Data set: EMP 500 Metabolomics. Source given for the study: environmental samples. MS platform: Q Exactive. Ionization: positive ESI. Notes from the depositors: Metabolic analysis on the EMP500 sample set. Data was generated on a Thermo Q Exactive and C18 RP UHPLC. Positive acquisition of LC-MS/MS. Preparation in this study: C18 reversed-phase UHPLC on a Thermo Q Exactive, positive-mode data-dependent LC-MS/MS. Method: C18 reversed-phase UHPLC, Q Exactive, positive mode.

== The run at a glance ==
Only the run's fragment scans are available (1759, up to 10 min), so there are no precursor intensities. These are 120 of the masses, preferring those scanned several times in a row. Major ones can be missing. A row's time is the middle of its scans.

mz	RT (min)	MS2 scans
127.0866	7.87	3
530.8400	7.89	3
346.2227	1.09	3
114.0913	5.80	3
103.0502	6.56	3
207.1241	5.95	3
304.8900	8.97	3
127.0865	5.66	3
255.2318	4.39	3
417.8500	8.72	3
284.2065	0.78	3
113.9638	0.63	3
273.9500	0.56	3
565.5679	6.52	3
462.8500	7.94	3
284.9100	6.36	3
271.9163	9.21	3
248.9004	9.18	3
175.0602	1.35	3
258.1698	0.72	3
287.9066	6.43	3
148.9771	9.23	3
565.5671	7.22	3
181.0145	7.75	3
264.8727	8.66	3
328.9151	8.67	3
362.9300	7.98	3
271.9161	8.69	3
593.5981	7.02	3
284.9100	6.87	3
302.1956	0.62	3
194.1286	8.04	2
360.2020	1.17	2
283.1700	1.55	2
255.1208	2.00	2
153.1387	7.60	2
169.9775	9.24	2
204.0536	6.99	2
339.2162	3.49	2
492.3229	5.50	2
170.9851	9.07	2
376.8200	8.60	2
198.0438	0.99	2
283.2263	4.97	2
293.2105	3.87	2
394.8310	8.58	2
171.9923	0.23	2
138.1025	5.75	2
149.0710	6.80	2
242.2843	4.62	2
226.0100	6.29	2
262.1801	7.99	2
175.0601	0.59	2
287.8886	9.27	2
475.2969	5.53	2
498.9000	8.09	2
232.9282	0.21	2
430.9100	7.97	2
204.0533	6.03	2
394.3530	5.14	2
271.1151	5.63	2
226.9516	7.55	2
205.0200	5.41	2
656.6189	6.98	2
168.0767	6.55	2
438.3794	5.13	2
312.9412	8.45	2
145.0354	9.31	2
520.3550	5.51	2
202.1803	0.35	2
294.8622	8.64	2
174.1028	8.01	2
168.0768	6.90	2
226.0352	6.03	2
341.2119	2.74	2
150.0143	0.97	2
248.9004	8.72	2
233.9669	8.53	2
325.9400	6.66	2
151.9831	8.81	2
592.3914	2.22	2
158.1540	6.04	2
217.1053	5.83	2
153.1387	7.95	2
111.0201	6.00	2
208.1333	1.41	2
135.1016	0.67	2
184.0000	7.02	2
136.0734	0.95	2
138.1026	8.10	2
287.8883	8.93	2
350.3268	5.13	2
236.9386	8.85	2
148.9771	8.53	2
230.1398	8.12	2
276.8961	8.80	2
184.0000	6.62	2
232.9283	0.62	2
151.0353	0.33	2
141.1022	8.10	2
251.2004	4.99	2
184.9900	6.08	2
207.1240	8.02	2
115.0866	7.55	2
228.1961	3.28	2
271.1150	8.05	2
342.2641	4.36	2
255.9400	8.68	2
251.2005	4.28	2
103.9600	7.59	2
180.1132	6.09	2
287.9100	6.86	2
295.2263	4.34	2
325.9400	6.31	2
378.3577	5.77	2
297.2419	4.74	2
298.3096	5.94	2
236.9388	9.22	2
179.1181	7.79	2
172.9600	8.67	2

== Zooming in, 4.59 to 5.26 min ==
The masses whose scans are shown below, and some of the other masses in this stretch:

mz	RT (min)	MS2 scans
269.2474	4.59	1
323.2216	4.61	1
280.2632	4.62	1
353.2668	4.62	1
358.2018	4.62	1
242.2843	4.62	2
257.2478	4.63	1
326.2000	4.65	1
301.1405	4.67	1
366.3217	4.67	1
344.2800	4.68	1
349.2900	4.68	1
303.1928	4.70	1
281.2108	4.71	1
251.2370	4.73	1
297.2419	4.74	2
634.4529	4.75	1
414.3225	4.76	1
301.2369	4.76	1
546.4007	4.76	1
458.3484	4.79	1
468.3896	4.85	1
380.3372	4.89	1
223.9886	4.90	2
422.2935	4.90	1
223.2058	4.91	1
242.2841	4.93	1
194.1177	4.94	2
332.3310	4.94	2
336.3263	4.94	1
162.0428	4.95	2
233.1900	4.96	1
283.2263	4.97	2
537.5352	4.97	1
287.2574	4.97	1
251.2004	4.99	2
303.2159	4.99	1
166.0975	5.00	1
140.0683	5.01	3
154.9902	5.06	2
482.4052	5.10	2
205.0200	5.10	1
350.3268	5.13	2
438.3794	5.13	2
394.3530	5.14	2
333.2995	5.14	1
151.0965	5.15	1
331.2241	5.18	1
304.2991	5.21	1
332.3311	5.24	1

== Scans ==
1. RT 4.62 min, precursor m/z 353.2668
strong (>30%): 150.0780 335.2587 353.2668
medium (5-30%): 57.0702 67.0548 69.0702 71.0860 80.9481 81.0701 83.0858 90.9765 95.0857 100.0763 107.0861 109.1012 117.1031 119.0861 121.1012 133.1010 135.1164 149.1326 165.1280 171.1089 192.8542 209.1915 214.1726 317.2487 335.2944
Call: Likely formula C21H36O4 ([M+H]+, ion C21H37O4+). A better scan would help confirm this.
Assigned peaks:
- 57.0702: C4H9+
- 67.0548: C5H7+
- 69.0702: C5H9+
- 71.0860: C5H11+
- 81.0701: C6H9+
- 83.0858: C6H11+
- 95.0857: C7H11+
- 107.0861: C8H11+
- 109.1012: C8H13+
- 119.0861: C9H11+
- 121.1012: C9H13+
- 133.1010: C10H13+
- 135.1164: C10H15+
- 149.1326: C11H17+
- 165.1280: C11H17O+
- 209.1915: C14H25O+
- 317.2487: C21H33O2+ (2 H2O lost)
- 335.2587: C21H35O3+ (H2O lost)
- 353.2668: C21H37O4+ precursor

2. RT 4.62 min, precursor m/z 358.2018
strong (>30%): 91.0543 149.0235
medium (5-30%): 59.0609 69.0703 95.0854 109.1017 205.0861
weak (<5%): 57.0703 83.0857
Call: Likely formula C21H24O4 ([M+NH4]+, ion C21H28NO4+). Class: Benzene and substituted derivatives.
Candidates for C21H24O4 [M+NH4]+, with the chance of each:
- 11% 1-O-butyl 2-O-(1-phenylpropyl) benzene-1,2-dicarboxylate, CCCCOC(=O)c1ccccc1C(=O)OC(CC)c1ccccc1
- 6% 1-O-butyl 2-O-(3-phenylpropyl) benzene-1,2-dicarboxylate, CCCCOC(=O)c1ccccc1C(=O)OCCCc1ccccc1
- 3% 1-O-butyl 3-O-(3-phenylpropyl) benzene-1,3-dicarboxylate, CCCCOC(=O)c1cccc(C(=O)OCCCc2ccccc2)c1
- 80% other
Assigned peaks:
- 57.0703: C4H9+
- 69.0703: C5H9+
- 83.0857: C6H11+
- 91.0543: C7H7+
- 95.0854: C7H11+
- 109.1017: C8H13+
- 149.0235: C8H5O3+
- 205.0861: C12H13O3+

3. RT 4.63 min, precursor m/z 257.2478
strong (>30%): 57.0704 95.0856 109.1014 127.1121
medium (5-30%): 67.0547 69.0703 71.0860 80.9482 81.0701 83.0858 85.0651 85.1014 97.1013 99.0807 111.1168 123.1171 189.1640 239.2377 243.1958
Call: Likely formula C16H32O2 ([M+H]+, ion C16H33O2+).
Assigned peaks:
- 57.0704: C4H9+
- 67.0547: C5H7+
- 69.0703: C5H9+
- 71.0860: C5H11+
- 81.0701: C6H9+
- 83.0858: C6H11+
- 85.0651: C5H9O+
- 85.1014: C6H13+
- 95.0856: C7H11+
- 97.1013: C7H13+
- 99.0807: C6H11O+
- 109.1014: C8H13+
- 111.1168: C8H15+
- 123.1171: C9H15+
- 127.1121: C8H15O+
- 239.2377: C16H31O+ (H2O lost)

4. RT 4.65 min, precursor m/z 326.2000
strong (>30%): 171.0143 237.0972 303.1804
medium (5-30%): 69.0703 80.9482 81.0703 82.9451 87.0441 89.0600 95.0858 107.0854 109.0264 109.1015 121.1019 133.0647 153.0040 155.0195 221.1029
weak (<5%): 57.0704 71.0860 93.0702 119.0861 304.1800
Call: Fragments with one fitting formula: 121.1019 C9H13+, 109.1015 C8H13+, 107.0854 C8H11+, 95.0858 C7H11+, 89.0600 C4H9O2+, 87.0441 C4H7O2+, 81.0703 C6H9+, 69.0703 C5H9+.

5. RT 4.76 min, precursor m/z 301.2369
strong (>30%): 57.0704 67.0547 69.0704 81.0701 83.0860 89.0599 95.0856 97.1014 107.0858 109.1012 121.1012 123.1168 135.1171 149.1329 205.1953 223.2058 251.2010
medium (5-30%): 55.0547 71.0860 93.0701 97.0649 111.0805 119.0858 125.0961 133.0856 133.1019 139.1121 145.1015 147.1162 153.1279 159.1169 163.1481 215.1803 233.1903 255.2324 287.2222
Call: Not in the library, but it fragments like MG 16:1 offset by -28.0313 = -C2H4. Ion C17H33O4+, neutral C17H32O4. Treat the relationship as a lead only.
Assigned peaks:
- 55.0547: C4H7+
- 57.0704: C4H9+
- 67.0547: C5H7+
- 69.0704: C5H9+
- 71.0860: C5H11+
- 81.0701: C6H9+
- 83.0860: C6H11+
- 93.0701: C7H9+
- 95.0856: C7H11+
- 97.0649: C6H9O+
- 97.1014: C7H13+
- 107.0858: C8H11+
- 109.1012: C8H13+
- 111.0805: C7H11O+
- 119.0858: C9H11+
- 121.1012: C9H13+
- 123.1168: C9H15+
- 125.0961: C8H13O+
- 133.1019: C10H13+
- 135.1171: C10H15+
- 139.1121: C9H15O+
- 145.1015: C11H13+
- 147.1162: C11H15+
- 149.1329: C11H17+
- 159.1169: C12H15+
- 163.1481: C12H19+

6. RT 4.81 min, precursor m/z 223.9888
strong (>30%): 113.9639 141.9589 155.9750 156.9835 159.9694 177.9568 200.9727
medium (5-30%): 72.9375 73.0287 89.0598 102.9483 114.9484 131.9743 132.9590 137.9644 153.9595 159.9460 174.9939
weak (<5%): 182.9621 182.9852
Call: Reads as inorganic or metal-containing ion.

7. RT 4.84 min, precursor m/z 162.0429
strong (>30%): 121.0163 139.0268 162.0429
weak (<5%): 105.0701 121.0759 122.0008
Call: Probably not a sample metabolite as such: calcium adduct ion, CaC2H10N4O2+.

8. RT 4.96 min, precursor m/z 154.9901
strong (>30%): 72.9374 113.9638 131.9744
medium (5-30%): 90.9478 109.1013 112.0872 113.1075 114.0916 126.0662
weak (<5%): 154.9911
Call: Reads as inorganic or metal-containing ion.

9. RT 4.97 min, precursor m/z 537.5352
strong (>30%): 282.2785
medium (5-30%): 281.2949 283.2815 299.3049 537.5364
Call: Tentatively N-[2-(hexadecanoylamino)ethyl]hexadecanamide, CCCCCCCCCCCCCCCC(=O)NCCNC(=O)CCCCCCCCCCCCCCC or a related isomer (C34H68N2O2, [M+H]+). Class: Fatty Acyls.
Assigned peaks:
- 281.2949: C18H37N2+
- 282.2785: C18H36NO+
- 299.3049: C18H39N2O+
- 537.5364: C34H69N2O2+ precursor

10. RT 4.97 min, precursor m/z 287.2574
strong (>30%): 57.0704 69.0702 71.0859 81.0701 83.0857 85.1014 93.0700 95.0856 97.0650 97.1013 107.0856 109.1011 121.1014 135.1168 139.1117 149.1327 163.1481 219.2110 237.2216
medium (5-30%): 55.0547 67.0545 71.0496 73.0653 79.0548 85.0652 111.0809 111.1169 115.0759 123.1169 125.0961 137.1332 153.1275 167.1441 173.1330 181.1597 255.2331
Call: Level 3: related to the [M+H]+ ion of Methyl 12-hydroxyoctadecanoate, CCCCCCC(O)CCCCCCCCCCC(=O)OC, with -C2H4 (-28.0313 Da). That gives C17H34O3 ([M+H]+). Reads as C2H4 fewer (chain two carbons shorter).
Assigned peaks:
- 55.0547: C4H7+
- 57.0704: C4H9+
- 67.0545: C5H7+
- 69.0702: C5H9+
- 71.0496: C4H7O+
- 71.0859: C5H11+
- 79.0548: C6H7+
- 81.0701: C6H9+
- 83.0857: C6H11+
- 85.0652: C5H9O+
- 85.1014: C6H13+
- 93.0700: C7H9+
- 95.0856: C7H11+
- 97.0650: C6H9O+
- 97.1013: C7H13+
- 107.0856: C8H11+
- 109.1011: C8H13+
- 111.0809: C7H11O+
- 111.1169: C8H15+
- 115.0759: C6H11O2+
- 121.1014: C9H13+
- 123.1169: C9H15+
- 125.0961: C8H13O+
- 135.1168: C10H15+
- 137.1332: C10H17+
- 139.1117: C9H15O+
- 149.1327: C11H17+
- 153.1275: C10H17O+
- 219.2110: C16H27+
- 237.2216: C16H29O+

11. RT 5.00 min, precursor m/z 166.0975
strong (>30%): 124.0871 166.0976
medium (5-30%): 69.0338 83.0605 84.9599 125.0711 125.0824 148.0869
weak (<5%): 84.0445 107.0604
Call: Likely formula C8H11N3O ([M+H]+, ion C8H12N3O+).
Candidates for C8H11N3O [M+H]+, with the chance of each:
- 9% N-(2,5-dimethylpyrimidin-4-yl)acetamide, CC(=O)Nc1nc(C)ncc1C (in silico)
- 4% CC(=O)Nc1cnc(C)nc1C (in silico)
- 4% CC(=O)Nc1nc(C)cnc1C (in silico)
- 83% other
Assigned peaks:
- 69.0338: C4H5O+ (C4H7N3 lost)
- 83.0605: C4H7N2+ (C4H5NO lost)
- 84.0445: C4H6NO+ (C4H6N2 lost)
- 107.0604: C6H7N2+ (C2H5NO lost)
- 124.0871: C6H10N3+ (C2H2O lost)
- 125.0711: C6H9N2O+ (C2H3N lost)
- 148.0869: C8H10N3+ (H2O lost)
- 166.0976: C8H12N3O+ precursor

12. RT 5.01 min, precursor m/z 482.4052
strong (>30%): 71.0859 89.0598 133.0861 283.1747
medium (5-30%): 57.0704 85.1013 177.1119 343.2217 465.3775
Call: Likely formula C25H52O7 ([M+NH4]+, ion C25H56NO7+).
Candidates for C25H52O7 [M+NH4]+, with the chance of each:
- 28% CCCCCCCCCCCCCOCCOCCOCCOCCOCCOCCO
- 6% CCCCCCCCCCCC(C)OCCOCCOCCOCCOCCOCCO (in silico)
- 66% other
Assigned peaks:
- 57.0704: C4H9+
- 71.0859: C5H11+
- 85.1013: C6H13+
- 283.1747: C12H27O7+
- 465.3775: C25H53O7+ (NH3 lost)

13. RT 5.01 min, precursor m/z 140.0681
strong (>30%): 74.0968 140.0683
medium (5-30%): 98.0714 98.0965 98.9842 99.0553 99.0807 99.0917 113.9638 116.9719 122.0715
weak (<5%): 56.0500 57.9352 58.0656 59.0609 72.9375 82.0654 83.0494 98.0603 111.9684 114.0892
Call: Fragments with one fitting formula: 99.0553 C4H7N2O+, 58.0656 C3H8N+, 56.0500 C3H6N+.

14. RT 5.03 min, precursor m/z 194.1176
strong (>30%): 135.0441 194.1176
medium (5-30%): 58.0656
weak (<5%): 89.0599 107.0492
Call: Likely formula C11H16NO2 ([M]+, ion C11H16NO2+).
Candidates for C11H16NO2 [M]+, with the chance of each:
- 57% (4-carboxyphenyl)methyl-trimethylazanium, C[N+](C)(C)Cc1ccc(C(=O)O)cc1
- 6% (3-carboxyphenyl)methyl-trimethylazanium, C[N+](C)(C)Cc1cccc(C(=O)O)c1
- 37% other
Assigned peaks:
- 58.0656: C3H8N+
- 107.0492: C7H7O+ (C4H9NO lost)
- 135.0441: C8H7O2+ (C3H9N lost)
- 194.1176: C11H16NO2+ precursor

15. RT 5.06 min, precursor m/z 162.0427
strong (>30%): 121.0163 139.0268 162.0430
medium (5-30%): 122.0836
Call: Probably not a sample metabolite as such: calcium adduct ion, CaC2H10N4O2+.

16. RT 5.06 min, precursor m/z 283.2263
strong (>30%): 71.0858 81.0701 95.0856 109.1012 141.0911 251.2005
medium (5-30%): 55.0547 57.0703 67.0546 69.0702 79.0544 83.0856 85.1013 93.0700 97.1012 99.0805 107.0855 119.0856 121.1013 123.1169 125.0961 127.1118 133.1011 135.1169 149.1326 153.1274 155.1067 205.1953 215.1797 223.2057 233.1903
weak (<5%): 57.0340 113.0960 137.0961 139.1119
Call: Tentatively the lipid FA 16:2;O methyl ester (C17H30O3, [M+H]+).
Assigned peaks:
- 55.0547: C4H7+
- 57.0340: C3H5O+
- 57.0703: C4H9+
- 67.0546: C5H7+
- 69.0702: C5H9+
- 71.0858: C5H11+
- 79.0544: C6H7+
- 81.0701: C6H9+
- 83.0856: C6H11+
- 85.1013: C6H13+
- 93.0700: C7H9+
- 95.0856: C7H11+
- 97.1012: C7H13+
- 99.0805: C6H11O+
- 107.0855: C8H11+
- 109.1012: C8H13+
- 113.0960: C7H13O+
- 119.0856: C9H11+
- 121.1013: C9H13+
- 123.1169: C9H15+
- 125.0961: C8H13O+
- 127.1118: C8H15O+
- 133.1011: C10H13+
- 135.1169: C10H15+
- 137.0961: C9H13O+
- 139.1119: C9H15O+
- 141.0911: C8H13O2+
- 149.1326: C11H17+
- 153.1274: C10H17O+
- 155.1067: C9H15O2+
- 205.1953: C15H25+ (C2H6O3 lost)
- 215.1797: C16H23+
- 223.2057: C15H27O+ (C2H4O2 lost)
- 233.1903: C16H25O+
- 251.2005: C16H27O2+ (CH4O lost)

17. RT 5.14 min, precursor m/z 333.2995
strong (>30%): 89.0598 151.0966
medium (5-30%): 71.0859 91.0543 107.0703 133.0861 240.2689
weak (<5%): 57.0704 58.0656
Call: Tentatively 2-[2-(2-tridecoxyethoxy)ethoxy]ethanol, CCCCCCCCCCCCCOCCOCCOCCO or a related isomer (C19H40O4, [M+H]+). Class: Organooxygen compounds.
Assigned peaks:
- 57.0704: C4H9+
- 71.0859: C5H11+
- 91.0543: C7H7+
- 107.0703: C4H11O3+
- 151.0966: C6H15O4+

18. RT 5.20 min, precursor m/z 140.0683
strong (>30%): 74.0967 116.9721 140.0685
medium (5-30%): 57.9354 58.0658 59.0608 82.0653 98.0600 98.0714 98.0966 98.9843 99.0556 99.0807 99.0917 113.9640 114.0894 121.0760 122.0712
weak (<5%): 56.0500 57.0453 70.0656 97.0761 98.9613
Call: Fragments with one fitting formula: 99.0556 C4H7N2O+, 59.0608 C2H7N2+, 58.0658 C3H8N+, 56.0500 C3H6N+.

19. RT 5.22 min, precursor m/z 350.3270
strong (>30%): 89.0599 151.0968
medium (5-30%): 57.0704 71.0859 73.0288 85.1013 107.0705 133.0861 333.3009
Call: Elutes with scan 17, and together they fit one molecule, C19H40O4, as [M+H]+ there and [M+NH4]+ here. Tentatively 2-[2-(2-tridecoxyethoxy)ethoxy]ethanol, CCCCCCCCCCCCCOCCOCCOCCO or a related isomer (C19H40O4, [M+NH4]+).
Assigned peaks:
- 57.0704: C4H9+
- 71.0859: C5H11+
- 73.0288: C3H5O2+
- 85.1013: C6H13+
- 107.0705: C4H11O3+
- 151.0968: C6H15O4+
- 333.3009: C19H41O4+ (NH3 lost)

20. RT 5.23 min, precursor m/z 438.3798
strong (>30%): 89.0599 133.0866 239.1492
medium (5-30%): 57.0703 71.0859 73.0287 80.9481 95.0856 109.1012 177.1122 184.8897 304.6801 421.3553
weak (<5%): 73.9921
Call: Likely formula C23H48O6 ([M+NH4]+, ion C23H52NO6+). Class: Organooxygen compounds.
Candidates for C23H48O6 [M+NH4]+, with the chance of each:
- 13% 2-[2-[2-[2-(2-tridecoxyethoxy)ethoxy]ethoxy]ethoxy]ethanol, CCCCCCCCCCCCCOCCOCCOCCOCCOCCO
- 8% CCCCCCCCCCCC(C)OCCOCCOCCOCCOCCO (in silico)
- 3% CCCCCCCC(CCCCC)OCCOCCOCCOCCOCCO
- 76% other
Assigned peaks:
- 57.0703: C4H9+
- 71.0859: C5H11+
- 73.0287: C3H5O2+
- 95.0856: C7H11+
- 109.1012: C8H13+
- 239.1492: C10H23O6+
- 421.3553: C23H49O6+ (NH3 lost)

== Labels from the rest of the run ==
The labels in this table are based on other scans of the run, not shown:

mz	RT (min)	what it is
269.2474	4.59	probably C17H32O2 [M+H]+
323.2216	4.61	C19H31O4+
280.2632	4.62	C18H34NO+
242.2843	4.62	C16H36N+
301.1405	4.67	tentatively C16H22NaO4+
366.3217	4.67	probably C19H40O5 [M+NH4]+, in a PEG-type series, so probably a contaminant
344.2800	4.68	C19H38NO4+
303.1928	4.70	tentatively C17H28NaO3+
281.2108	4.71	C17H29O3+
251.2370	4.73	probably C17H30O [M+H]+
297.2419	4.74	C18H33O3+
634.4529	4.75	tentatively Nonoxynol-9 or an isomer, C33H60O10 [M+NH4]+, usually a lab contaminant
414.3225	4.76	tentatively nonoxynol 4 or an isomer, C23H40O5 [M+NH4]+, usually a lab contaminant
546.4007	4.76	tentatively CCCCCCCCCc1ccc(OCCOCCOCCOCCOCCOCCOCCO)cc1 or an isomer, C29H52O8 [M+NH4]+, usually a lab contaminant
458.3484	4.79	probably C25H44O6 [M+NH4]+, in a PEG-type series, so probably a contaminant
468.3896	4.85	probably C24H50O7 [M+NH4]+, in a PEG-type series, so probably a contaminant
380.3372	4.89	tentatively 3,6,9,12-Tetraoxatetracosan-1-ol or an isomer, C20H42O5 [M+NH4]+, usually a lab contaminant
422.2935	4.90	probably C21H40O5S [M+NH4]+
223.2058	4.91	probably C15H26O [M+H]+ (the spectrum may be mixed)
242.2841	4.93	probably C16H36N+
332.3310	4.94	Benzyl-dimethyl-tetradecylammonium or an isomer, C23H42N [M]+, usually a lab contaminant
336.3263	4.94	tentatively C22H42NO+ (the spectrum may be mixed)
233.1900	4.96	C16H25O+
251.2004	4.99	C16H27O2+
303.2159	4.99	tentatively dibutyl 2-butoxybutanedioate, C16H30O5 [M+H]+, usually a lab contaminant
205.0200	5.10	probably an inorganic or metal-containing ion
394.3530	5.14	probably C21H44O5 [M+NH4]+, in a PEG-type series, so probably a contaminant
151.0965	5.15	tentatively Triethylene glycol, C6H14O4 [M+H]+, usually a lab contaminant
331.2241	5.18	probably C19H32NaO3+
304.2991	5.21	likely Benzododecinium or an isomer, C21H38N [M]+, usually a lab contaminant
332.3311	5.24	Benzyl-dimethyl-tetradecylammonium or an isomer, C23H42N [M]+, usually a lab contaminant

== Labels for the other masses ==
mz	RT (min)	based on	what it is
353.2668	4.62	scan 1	probably C21H36O4 [M+H]+
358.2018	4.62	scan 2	probably C21H24O4 [M+NH4]+
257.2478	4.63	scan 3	probably C16H32O2 [M+H]+
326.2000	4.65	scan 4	unknown
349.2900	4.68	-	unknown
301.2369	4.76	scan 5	C17H33O4+
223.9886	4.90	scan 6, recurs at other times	probably an inorganic or metal-containing ion (perhaps background, or a peak's tail)
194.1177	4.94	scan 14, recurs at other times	probably C11H16NO2 [M]+ (perhaps background, or a peak's tail)
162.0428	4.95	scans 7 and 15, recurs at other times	probably a calcium adduct ion (perhaps background, or a peak's tail)
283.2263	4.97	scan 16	tentatively FA 16:2;O methyl ester, C17H30O3 [M+H]+
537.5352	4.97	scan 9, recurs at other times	tentatively N-[2-(hexadecanoylamino)ethyl]hexadecanamide or an isomer, C34H68N2O2 [M+H]+, usually a lab contaminant (perhaps background, or a peak's tail)
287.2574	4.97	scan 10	probably C17H34O3 [M+H]+
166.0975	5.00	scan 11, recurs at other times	probably C8H11N3O [M+H]+ (perhaps background, or a peak's tail)
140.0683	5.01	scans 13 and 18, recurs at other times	unknown (perhaps background, or a peak's tail)
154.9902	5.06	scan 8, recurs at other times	probably an inorganic or metal-containing ion (perhaps background, or a peak's tail)
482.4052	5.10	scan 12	probably C25H52O7 [M+NH4]+, in a PEG-type series, so probably a contaminant
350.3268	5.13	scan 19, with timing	probably [M+NH4]+ of the molecule that gives 333.2995 (tentatively 2-[2-(2-tridecoxyethoxy)ethoxy]ethanol or an isomer), usually a lab contaminant
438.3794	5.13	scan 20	probably C23H48O6 [M+NH4]+, in a PEG-type series, so probably a contaminant
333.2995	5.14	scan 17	tentatively 2-[2-(2-tridecoxyethoxy)ethoxy]ethanol or an isomer, C19H40O4 [M+H]+, usually a lab contaminant

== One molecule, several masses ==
- At 5.14 min, 2 masses probably come from one molecule, tentatively 2-[2-(2-tridecoxyethoxy)ethoxy]ethanol or an isomer (C19H40O4), usually a lab contaminant: 333.2995 [M+H]+ and 350.3268 [M+NH4]+.